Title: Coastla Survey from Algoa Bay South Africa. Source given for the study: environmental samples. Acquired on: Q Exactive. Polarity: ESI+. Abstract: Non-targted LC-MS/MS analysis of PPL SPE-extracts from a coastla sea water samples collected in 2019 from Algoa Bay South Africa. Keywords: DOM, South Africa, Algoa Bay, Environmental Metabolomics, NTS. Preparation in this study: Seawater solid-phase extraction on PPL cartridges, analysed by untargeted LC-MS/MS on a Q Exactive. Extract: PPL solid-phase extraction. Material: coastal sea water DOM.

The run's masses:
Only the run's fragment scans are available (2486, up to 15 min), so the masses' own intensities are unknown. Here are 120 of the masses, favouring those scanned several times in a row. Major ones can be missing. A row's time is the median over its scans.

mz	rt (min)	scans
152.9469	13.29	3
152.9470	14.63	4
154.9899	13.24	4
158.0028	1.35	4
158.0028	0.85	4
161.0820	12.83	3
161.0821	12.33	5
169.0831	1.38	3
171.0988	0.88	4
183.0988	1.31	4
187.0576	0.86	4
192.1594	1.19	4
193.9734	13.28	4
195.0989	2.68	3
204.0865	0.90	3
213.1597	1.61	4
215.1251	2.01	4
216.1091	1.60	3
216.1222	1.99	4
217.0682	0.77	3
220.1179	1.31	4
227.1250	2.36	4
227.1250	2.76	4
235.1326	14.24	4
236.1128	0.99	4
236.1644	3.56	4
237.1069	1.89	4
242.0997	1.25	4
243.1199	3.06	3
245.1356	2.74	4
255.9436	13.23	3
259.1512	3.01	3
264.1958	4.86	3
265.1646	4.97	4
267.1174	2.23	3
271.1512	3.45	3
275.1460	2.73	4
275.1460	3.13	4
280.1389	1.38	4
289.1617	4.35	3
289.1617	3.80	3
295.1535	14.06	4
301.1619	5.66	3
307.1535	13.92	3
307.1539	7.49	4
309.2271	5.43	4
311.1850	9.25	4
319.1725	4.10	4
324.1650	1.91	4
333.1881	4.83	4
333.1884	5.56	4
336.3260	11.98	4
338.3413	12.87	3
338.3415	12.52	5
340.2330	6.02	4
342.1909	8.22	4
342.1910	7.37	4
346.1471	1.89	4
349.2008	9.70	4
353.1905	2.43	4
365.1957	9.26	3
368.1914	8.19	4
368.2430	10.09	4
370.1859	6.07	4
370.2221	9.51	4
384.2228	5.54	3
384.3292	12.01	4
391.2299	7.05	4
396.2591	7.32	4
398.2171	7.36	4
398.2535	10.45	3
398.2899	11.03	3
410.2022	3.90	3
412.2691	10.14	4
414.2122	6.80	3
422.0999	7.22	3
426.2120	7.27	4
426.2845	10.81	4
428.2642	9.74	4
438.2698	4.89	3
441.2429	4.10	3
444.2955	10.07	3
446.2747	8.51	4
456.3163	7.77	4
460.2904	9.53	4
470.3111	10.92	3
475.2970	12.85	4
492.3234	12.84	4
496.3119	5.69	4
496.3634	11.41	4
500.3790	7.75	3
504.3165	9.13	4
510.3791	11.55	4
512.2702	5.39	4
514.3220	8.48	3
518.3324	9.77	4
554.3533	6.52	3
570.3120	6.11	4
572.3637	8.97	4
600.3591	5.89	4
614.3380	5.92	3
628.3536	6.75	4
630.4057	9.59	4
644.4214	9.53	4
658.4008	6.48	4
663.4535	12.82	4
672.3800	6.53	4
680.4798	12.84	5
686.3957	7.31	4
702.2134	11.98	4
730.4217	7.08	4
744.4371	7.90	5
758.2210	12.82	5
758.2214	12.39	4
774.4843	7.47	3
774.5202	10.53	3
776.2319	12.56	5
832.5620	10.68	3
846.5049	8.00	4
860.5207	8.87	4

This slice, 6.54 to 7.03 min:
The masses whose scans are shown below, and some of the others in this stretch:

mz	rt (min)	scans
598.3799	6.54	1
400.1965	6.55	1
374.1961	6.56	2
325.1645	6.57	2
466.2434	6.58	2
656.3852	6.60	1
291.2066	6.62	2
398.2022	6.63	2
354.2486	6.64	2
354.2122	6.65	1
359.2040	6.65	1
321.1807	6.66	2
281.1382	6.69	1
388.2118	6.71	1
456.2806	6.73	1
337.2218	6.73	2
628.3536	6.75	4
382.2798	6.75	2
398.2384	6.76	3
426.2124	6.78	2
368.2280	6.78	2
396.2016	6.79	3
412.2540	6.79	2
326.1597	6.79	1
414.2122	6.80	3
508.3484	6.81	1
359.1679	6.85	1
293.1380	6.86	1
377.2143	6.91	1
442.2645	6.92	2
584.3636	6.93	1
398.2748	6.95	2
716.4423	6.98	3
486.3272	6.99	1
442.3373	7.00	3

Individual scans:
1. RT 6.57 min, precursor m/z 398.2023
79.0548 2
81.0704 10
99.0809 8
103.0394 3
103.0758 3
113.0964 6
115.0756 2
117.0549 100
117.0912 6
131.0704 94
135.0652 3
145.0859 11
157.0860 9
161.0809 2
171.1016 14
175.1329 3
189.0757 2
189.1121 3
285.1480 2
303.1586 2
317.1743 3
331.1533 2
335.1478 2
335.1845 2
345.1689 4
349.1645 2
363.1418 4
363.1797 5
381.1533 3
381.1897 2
Ion formula probably C16H32NO10+. This ion alone may not settle the call.
Peak assignments: 171.1016: C9H15O3+; 157.0860: C8H13O3+; 145.0859: C7H13O3+; 131.0704: C6H11O3+; 117.0912: C6H13O2+; 117.0549: C5H9O3+; 113.0964: C7H13O+; 99.0809: C6H11O+; 81.0704: C6H9+

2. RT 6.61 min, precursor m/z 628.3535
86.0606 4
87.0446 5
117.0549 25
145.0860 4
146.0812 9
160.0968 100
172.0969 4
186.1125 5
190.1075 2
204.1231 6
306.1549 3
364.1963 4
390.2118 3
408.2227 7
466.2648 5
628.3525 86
Ion C28H54NO14+; neutral C28H53NO14, RDBE 3; structure open.
Peak assignments: 628.3525: C28H54NO14+ (precursor); 466.2648: C21H40NO10+; 408.2227: C18H34NO9+; 364.1963: C16H30NO8+; 204.1231: C9H18NO4+; 186.1125: C9H16NO3+; 160.0968: C7H14NO3+; 146.0812: C6H12NO3+; 145.0860: C7H13O3+; 117.0549: C5H9O3+; 87.0446: C4H7O2+

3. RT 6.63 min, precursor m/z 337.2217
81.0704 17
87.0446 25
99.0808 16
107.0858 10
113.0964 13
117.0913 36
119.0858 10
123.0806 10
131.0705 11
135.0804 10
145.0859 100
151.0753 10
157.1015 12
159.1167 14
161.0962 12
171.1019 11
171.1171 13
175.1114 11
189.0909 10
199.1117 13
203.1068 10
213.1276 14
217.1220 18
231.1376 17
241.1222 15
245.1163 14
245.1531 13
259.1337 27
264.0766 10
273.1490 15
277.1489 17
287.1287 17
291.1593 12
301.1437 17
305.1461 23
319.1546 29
Ion formula probably C16H33O7+. This ion alone may not settle the call.
Peak assignments: 175.1114: C12H15O+; 171.1171: C13H15+; 171.1019: C9H15O3+; 161.0962: C11H13O+; 159.1167: C12H15+; 157.1015: C12H13+; 151.0753: C9H11O2+; 145.0859: C7H13O3+; 135.0804: C9H11O+; 131.0705: C6H11O3+; 123.0806: C8H11O+; 119.0858: C9H11+; 117.0913: C6H13O2+; 113.0964: C7H13O+; 107.0858: C8H11+; 99.0808: C6H11O+; 87.0446: C4H7O2+; 81.0704: C6H9+

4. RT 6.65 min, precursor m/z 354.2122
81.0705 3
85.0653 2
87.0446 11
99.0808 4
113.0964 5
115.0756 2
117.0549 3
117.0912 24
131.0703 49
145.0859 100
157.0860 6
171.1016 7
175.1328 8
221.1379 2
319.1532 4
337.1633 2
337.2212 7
Ion C15H32NO8+, likely [M+NH4]+ of C15H28O8; structure open.
Peak assignments: 175.1328: C9H19O3+; 171.1016: C9H15O3+; 157.0860: C8H13O3+; 145.0859: C7H13O3+; 131.0703: C6H11O3+; 117.0912: C6H13O2+; 113.0964: C7H13O+; 87.0446: C4H7O2+

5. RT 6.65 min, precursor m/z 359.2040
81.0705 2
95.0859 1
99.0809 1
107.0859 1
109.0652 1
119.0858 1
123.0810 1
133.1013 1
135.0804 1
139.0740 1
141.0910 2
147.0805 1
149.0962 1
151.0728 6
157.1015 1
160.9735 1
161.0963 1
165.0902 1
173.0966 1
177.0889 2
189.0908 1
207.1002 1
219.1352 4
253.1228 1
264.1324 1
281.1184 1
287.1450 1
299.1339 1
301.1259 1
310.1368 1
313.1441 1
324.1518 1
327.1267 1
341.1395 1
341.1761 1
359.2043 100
Ion formula probably C22H31O2S+. This scan alone may not settle the call.

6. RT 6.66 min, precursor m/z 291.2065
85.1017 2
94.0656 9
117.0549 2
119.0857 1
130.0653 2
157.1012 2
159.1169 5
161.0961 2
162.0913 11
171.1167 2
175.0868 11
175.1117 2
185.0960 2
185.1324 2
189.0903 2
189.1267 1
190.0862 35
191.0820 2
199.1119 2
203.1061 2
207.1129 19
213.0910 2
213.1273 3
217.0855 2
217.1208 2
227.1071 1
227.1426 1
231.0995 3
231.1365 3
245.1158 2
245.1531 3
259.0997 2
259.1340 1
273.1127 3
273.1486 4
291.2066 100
Ion C17H27N2O2+, likely [M+H]+ of C17H26N2O2; structure open.
Peak assignments: 291.2066: C17H27N2O2+ (precursor); 245.1531: C16H21O2+ (CH6N2 lost); 227.1426: C16H19O+; 213.1273: C15H17O+; 207.1129: C11H15N2O2+ (C6H12 lost); 203.1061: C13H15O2+ (C4H12N2 lost); 199.1119: C14H15O+; 191.0820: C10H11N2O2+; 190.0862: C11H12NO2+; 185.1324: C14H17+; 175.1117: C12H15O+; 175.0868: C10H11N2O+; 171.1167: C13H15+; 162.0913: C10H12NO+; 161.0961: C11H13O+; 159.1169: C12H15+; 157.1012: C12H13+; 130.0653: C9H8N+; 94.0656: C6H8N+; 85.1017: C6H13+

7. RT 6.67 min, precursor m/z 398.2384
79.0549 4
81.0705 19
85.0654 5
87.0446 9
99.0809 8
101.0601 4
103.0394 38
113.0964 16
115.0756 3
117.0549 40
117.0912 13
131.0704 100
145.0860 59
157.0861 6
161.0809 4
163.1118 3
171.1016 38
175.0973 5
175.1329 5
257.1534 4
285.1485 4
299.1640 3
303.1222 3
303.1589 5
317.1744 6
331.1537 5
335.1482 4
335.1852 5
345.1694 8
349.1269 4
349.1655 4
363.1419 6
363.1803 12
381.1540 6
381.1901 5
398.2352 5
Ion C17H36NO9+, likely [M+NH4]+ of C17H32O9; structure open.
Peak assignments: 398.2352: C17H36NO9+ (precursor); 175.1329: C9H19O3+; 175.0973: C8H15O4+; 171.1016: C9H15O3+; 157.0861: C8H13O3+; 145.0860: C7H13O3+; 131.0704: C6H11O3+; 117.0912: C6H13O2+; 117.0549: C5H9O3+; 113.0964: C7H13O+; 103.0394: C4H7O3+; 101.0601: C5H9O2+; 99.0809: C6H11O+; 87.0446: C4H7O2+; 85.0654: C5H9O+; 81.0705: C6H9+; 79.0549: C6H7+

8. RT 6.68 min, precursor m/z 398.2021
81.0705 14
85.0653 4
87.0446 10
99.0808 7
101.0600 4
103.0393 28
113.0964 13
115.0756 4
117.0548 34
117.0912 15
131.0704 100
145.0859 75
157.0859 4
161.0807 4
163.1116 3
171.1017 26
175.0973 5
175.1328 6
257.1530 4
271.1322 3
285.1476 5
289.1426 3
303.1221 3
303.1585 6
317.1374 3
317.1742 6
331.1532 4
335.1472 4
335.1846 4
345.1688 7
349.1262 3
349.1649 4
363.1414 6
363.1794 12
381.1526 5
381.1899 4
Ion formula probably C16H32NO10+. This ion alone may not settle the call.
Peak assignments: 175.1328: C9H19O3+; 175.0973: C8H15O4+; 171.1017: C9H15O3+; 157.0859: C8H13O3+; 145.0859: C7H13O3+; 131.0704: C6H11O3+; 117.0912: C6H13O2+; 117.0548: C5H9O3+; 113.0964: C7H13O+; 103.0393: C4H7O3+; 101.0600: C5H9O2+; 99.0808: C6H11O+; 87.0446: C4H7O2+; 85.0653: C5H9O+; 81.0705: C6H9+

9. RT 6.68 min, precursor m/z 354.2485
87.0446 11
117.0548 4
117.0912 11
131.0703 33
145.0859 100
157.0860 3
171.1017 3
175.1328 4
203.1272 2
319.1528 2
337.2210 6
Ion C16H36NO7+, likely [M+NH4]+ of C16H32O7; structure open.
Peak assignments: 145.0859: C7H13O3+; 131.0703: C6H11O3+; 117.0912: C6H13O2+; 117.0548: C5H9O3+; 87.0446: C4H7O2+

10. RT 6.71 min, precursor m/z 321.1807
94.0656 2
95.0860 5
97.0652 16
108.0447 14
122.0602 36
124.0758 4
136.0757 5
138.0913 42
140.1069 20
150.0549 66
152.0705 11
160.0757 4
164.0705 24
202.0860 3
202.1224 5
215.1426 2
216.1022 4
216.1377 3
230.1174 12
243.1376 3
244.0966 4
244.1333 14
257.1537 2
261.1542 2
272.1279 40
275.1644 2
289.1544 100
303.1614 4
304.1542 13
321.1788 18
Ion C17H25N2O4+, likely [M+H]+ of C17H24N2O4; structure open.
Peak assignments: 321.1788: C17H25N2O4+ (precursor); 304.1542: C17H22NO4+ (NH3 lost); 289.1544: C16H21N2O3+ (CH4O lost); 272.1279: C16H18NO3+; 244.1333: C15H18NO2+ (C2H7NO2 lost); 230.1174: C14H16NO2+ (C3H9NO2 lost); 202.1224: C13H16NO+; 164.0705: C9H10NO2+; 152.0705: C8H10NO2+; 150.0549: C8H8NO2+; 140.1069: C8H14NO+; 138.0913: C8H12NO+; 136.0757: C8H10NO+; 122.0602: C7H8NO+; 108.0447: C6H6NO+; 97.0652: C6H9O+; 95.0860: C7H11+

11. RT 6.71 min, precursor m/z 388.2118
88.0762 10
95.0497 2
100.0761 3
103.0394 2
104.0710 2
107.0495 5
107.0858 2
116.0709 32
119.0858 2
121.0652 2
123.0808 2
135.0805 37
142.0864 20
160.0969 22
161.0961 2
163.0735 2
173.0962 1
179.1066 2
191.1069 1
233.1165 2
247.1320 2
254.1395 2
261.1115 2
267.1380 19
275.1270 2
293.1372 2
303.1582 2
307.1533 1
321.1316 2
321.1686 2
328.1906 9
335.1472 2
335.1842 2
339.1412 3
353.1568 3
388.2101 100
Tentative formulas, best first: C22H30NO5+ 0.85. Assuming C22H30NO5+: assigned product ions: 328.1906 C20H26NO3+, 267.1380 C18H19O2+, 254.1395 C13H20NO4+, 191.1069 C12H15O2+, 179.1066 C11H15O2+, 161.0961 C11H13O+, 160.0969 C7H14NO3+, 142.0864 C7H12NO2+, 135.0805 C9H11O+, 123.0808 C8H11O+, 121.0652 C8H9O+, 119.0858 C9H11+, 116.0709 C5H10NO2+, 107.0858 C8H11+, 107.0495 C7H7O+, 104.0710 C4H10NO2+, 103.0394 C4H7O3+, 100.0761 C5H10NO+, 95.0497 C6H7O+, 88.0762 C4H10NO+. Mass differences fit C2H4O2 to 328.1906.

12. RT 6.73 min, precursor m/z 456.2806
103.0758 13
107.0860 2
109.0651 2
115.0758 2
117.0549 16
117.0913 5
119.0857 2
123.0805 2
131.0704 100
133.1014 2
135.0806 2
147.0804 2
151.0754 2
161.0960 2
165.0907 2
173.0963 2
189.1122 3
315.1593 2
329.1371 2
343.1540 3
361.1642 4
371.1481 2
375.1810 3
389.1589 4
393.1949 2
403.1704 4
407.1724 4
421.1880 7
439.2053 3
Ion C20H42NO10+, likely [M+NH4]+ of C20H38O10; structure open. This scan alone may not settle the call.
Peak assignments: 131.0704: C6H11O3+; 117.0913: C6H13O2+; 117.0549: C5H9O3+; 103.0758: C5H11O2+

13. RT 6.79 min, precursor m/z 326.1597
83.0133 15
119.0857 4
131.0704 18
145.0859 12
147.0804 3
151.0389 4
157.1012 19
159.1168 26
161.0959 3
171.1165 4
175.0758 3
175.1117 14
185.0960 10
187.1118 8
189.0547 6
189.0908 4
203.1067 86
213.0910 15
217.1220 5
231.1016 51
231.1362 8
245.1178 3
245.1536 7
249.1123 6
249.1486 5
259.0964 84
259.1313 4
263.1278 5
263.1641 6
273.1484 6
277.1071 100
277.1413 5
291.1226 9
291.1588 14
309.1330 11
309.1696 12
Ion C16H24NO6+, likely [M+NH4]+ of C16H20O6; structure open.
Structure candidates for C16H20O6 [M+NH4]+, most likely first: COC1OC(=O)CC2C3CCCC4(C)C(=O)OC(C34)C3OC123 0.23; COC1OC(=O)C=C2C3CCCC4(C)C(=O)OC(C(O)C21)C34 0.03; not listed 0.74
Peak assignments: 309.1330: C16H21O6+ (NH3 lost); 291.1226: C16H19O5+ (H2O + NH3 lost); 277.1071: C15H17O5+; 263.1278: C15H19O4+ (CH5NO2 lost); 259.0964: C15H15O4+; 249.1486: C15H21O3+ (CH3NO3 lost); 249.1123: C14H17O4+ (C2H7NO2 lost); 231.1016: C14H15O3+; 217.1220: C14H17O2+; 213.0910: C14H13O2+; 203.1067: C13H15O2+; 187.1118: C13H15O+; 185.0960: C13H13O+; 175.1117: C12H15O+; 159.1168: C12H15+; 157.1012: C12H13+; 145.0859: C7H13O3+; 131.0704: C6H11O3+; 83.0133: C4H3O2+

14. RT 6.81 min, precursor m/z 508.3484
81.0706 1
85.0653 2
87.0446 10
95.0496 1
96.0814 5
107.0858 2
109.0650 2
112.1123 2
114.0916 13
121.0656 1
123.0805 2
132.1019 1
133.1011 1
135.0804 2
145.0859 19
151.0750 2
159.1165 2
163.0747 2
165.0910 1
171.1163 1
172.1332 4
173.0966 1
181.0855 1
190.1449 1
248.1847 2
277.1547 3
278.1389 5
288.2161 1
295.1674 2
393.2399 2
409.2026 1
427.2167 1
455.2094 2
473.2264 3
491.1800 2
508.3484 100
Small ions: 172.1332 C9H18NO2+, 145.0859 C7H13O3+, 135.0804 C9H11O+, 133.1011 C10H13+, 132.1019 C6H14NO2+, 123.0805 C8H11O+, 114.0916 C6H12NO+, 112.1123 C7H14N+, 109.0650 C7H9O+, 107.0858 C8H11+, 96.0814 C6H10N+, 95.0496 C6H7O+, 87.0446 C4H7O2+, 85.0653 C5H9O+.

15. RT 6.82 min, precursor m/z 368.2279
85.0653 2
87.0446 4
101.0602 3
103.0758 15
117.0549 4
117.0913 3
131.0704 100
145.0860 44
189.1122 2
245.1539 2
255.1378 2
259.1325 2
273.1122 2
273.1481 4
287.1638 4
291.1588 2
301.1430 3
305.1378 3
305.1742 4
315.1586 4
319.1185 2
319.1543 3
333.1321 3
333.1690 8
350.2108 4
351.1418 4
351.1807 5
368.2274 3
Ion C16H34NO8+, likely [M+NH4]+ of C16H30O8; structure open.
Peak assignments: 368.2274: C16H34NO8+ (precursor); 145.0860: C7H13O3+; 131.0704: C6H11O3+; 103.0758: C5H11O2+; 87.0446: C4H7O2+

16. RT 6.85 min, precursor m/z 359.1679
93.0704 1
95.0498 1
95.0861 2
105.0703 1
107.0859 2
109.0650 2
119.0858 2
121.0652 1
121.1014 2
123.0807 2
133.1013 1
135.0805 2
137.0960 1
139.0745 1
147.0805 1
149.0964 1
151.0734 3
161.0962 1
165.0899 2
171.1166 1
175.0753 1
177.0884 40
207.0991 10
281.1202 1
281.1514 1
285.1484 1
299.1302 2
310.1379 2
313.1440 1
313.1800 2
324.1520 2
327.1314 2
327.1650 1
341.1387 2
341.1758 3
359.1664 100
Ion formula probably C15H28NaO8+. This ion alone may not settle the call.
Peak assignments: 359.1664: C15H28NaO8+ (precursor); 207.0991: C10H16NaO3+; 177.0884: C9H14NaO2+; 165.0899: C8H14NaO2+; 151.0734: C7H12NaO2+; 121.1014: C9H13+; 119.0858: C9H11+; 109.0650: C7H9O+; 107.0859: C8H11+

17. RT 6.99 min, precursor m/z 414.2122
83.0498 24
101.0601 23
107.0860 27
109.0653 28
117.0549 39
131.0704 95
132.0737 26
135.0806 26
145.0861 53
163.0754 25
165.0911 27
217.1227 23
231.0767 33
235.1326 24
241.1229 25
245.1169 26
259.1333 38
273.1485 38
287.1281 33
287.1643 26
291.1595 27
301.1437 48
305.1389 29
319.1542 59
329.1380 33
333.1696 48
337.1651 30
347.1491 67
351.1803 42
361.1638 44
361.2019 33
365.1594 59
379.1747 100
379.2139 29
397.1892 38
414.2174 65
Tentative formulas, best first: C20H32NO8+ 0.84. The first would be C20H28O8 as [M+NH4]+. Assuming C20H32NO8+: assigned product ions: 379.1747 C20H27O7+, 365.1594 C19H25O7+, 351.1803 C19H27O6+, 347.1491 C19H23O6+, 337.1651 C18H25O6+, 333.1696 C19H25O5+, 329.1380 C19H21O5+, 319.1542 C18H23O5+, 305.1389 C17H21O5+, 301.1437 C18H21O4+, 291.1595 C17H23O4+, 287.1643 C18H23O3+, 287.1281 C17H19O4+, 273.1485 C17H21O3+, 235.1326 C14H19O3+, 217.1227 C14H17O2+, 165.0911 C10H13O2+, 163.0754 C10H11O2+, 145.0861 C7H13O3+, 135.0806 C9H11O+, 131.0704 C6H11O3+, 117.0549 C5H9O3+, 109.0653 C7H9O+, 107.0860 C8H11+, 101.0601 C5H9O2+, 83.0498 C5H7O+.

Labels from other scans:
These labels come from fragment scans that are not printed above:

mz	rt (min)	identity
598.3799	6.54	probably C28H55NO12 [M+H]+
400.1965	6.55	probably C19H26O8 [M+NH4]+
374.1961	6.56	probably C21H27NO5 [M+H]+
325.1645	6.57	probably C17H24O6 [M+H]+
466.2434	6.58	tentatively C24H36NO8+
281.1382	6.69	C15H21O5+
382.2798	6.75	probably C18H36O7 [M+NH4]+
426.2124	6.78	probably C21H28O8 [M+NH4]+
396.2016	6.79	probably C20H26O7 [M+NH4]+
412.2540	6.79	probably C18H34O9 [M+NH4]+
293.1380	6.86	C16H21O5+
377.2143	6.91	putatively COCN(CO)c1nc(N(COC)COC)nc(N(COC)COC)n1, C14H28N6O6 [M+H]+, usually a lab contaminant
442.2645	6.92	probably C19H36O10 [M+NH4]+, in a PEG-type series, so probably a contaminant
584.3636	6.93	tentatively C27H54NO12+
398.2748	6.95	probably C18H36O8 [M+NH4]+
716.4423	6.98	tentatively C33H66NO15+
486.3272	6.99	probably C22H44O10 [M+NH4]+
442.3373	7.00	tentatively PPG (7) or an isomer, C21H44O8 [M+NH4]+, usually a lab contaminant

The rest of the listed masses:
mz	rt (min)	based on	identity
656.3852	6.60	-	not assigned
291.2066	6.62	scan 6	probably C17H26N2O2 [M+H]+
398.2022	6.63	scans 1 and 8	tentatively C16H32NO10+
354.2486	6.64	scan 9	probably C16H32O7 [M+NH4]+
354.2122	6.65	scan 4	probably C15H28O8 [M+NH4]+, in a PEG-type series, so probably a contaminant
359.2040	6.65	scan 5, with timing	tentatively C22H31O2S+, though it may just be [M+Na]+ of the molecule that gives 354.2486 (C16H32O7)
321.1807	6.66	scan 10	probably C17H24N2O4 [M+H]+
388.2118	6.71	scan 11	not assigned
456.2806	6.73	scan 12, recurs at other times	probably C20H38O10 [M+NH4]+ (perhaps background, or a peak's tail)
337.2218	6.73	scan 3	tentatively C16H33O7+
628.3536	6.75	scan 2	C28H54NO14+
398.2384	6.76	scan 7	probably C17H32O9 [M+NH4]+, in a PEG-type series, so probably a contaminant
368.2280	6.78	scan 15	probably C16H30O8 [M+NH4]+
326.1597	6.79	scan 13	probably C16H20O6 [M+NH4]+
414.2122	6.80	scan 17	not assigned
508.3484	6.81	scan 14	not assigned
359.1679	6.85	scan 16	tentatively C15H28NaO8+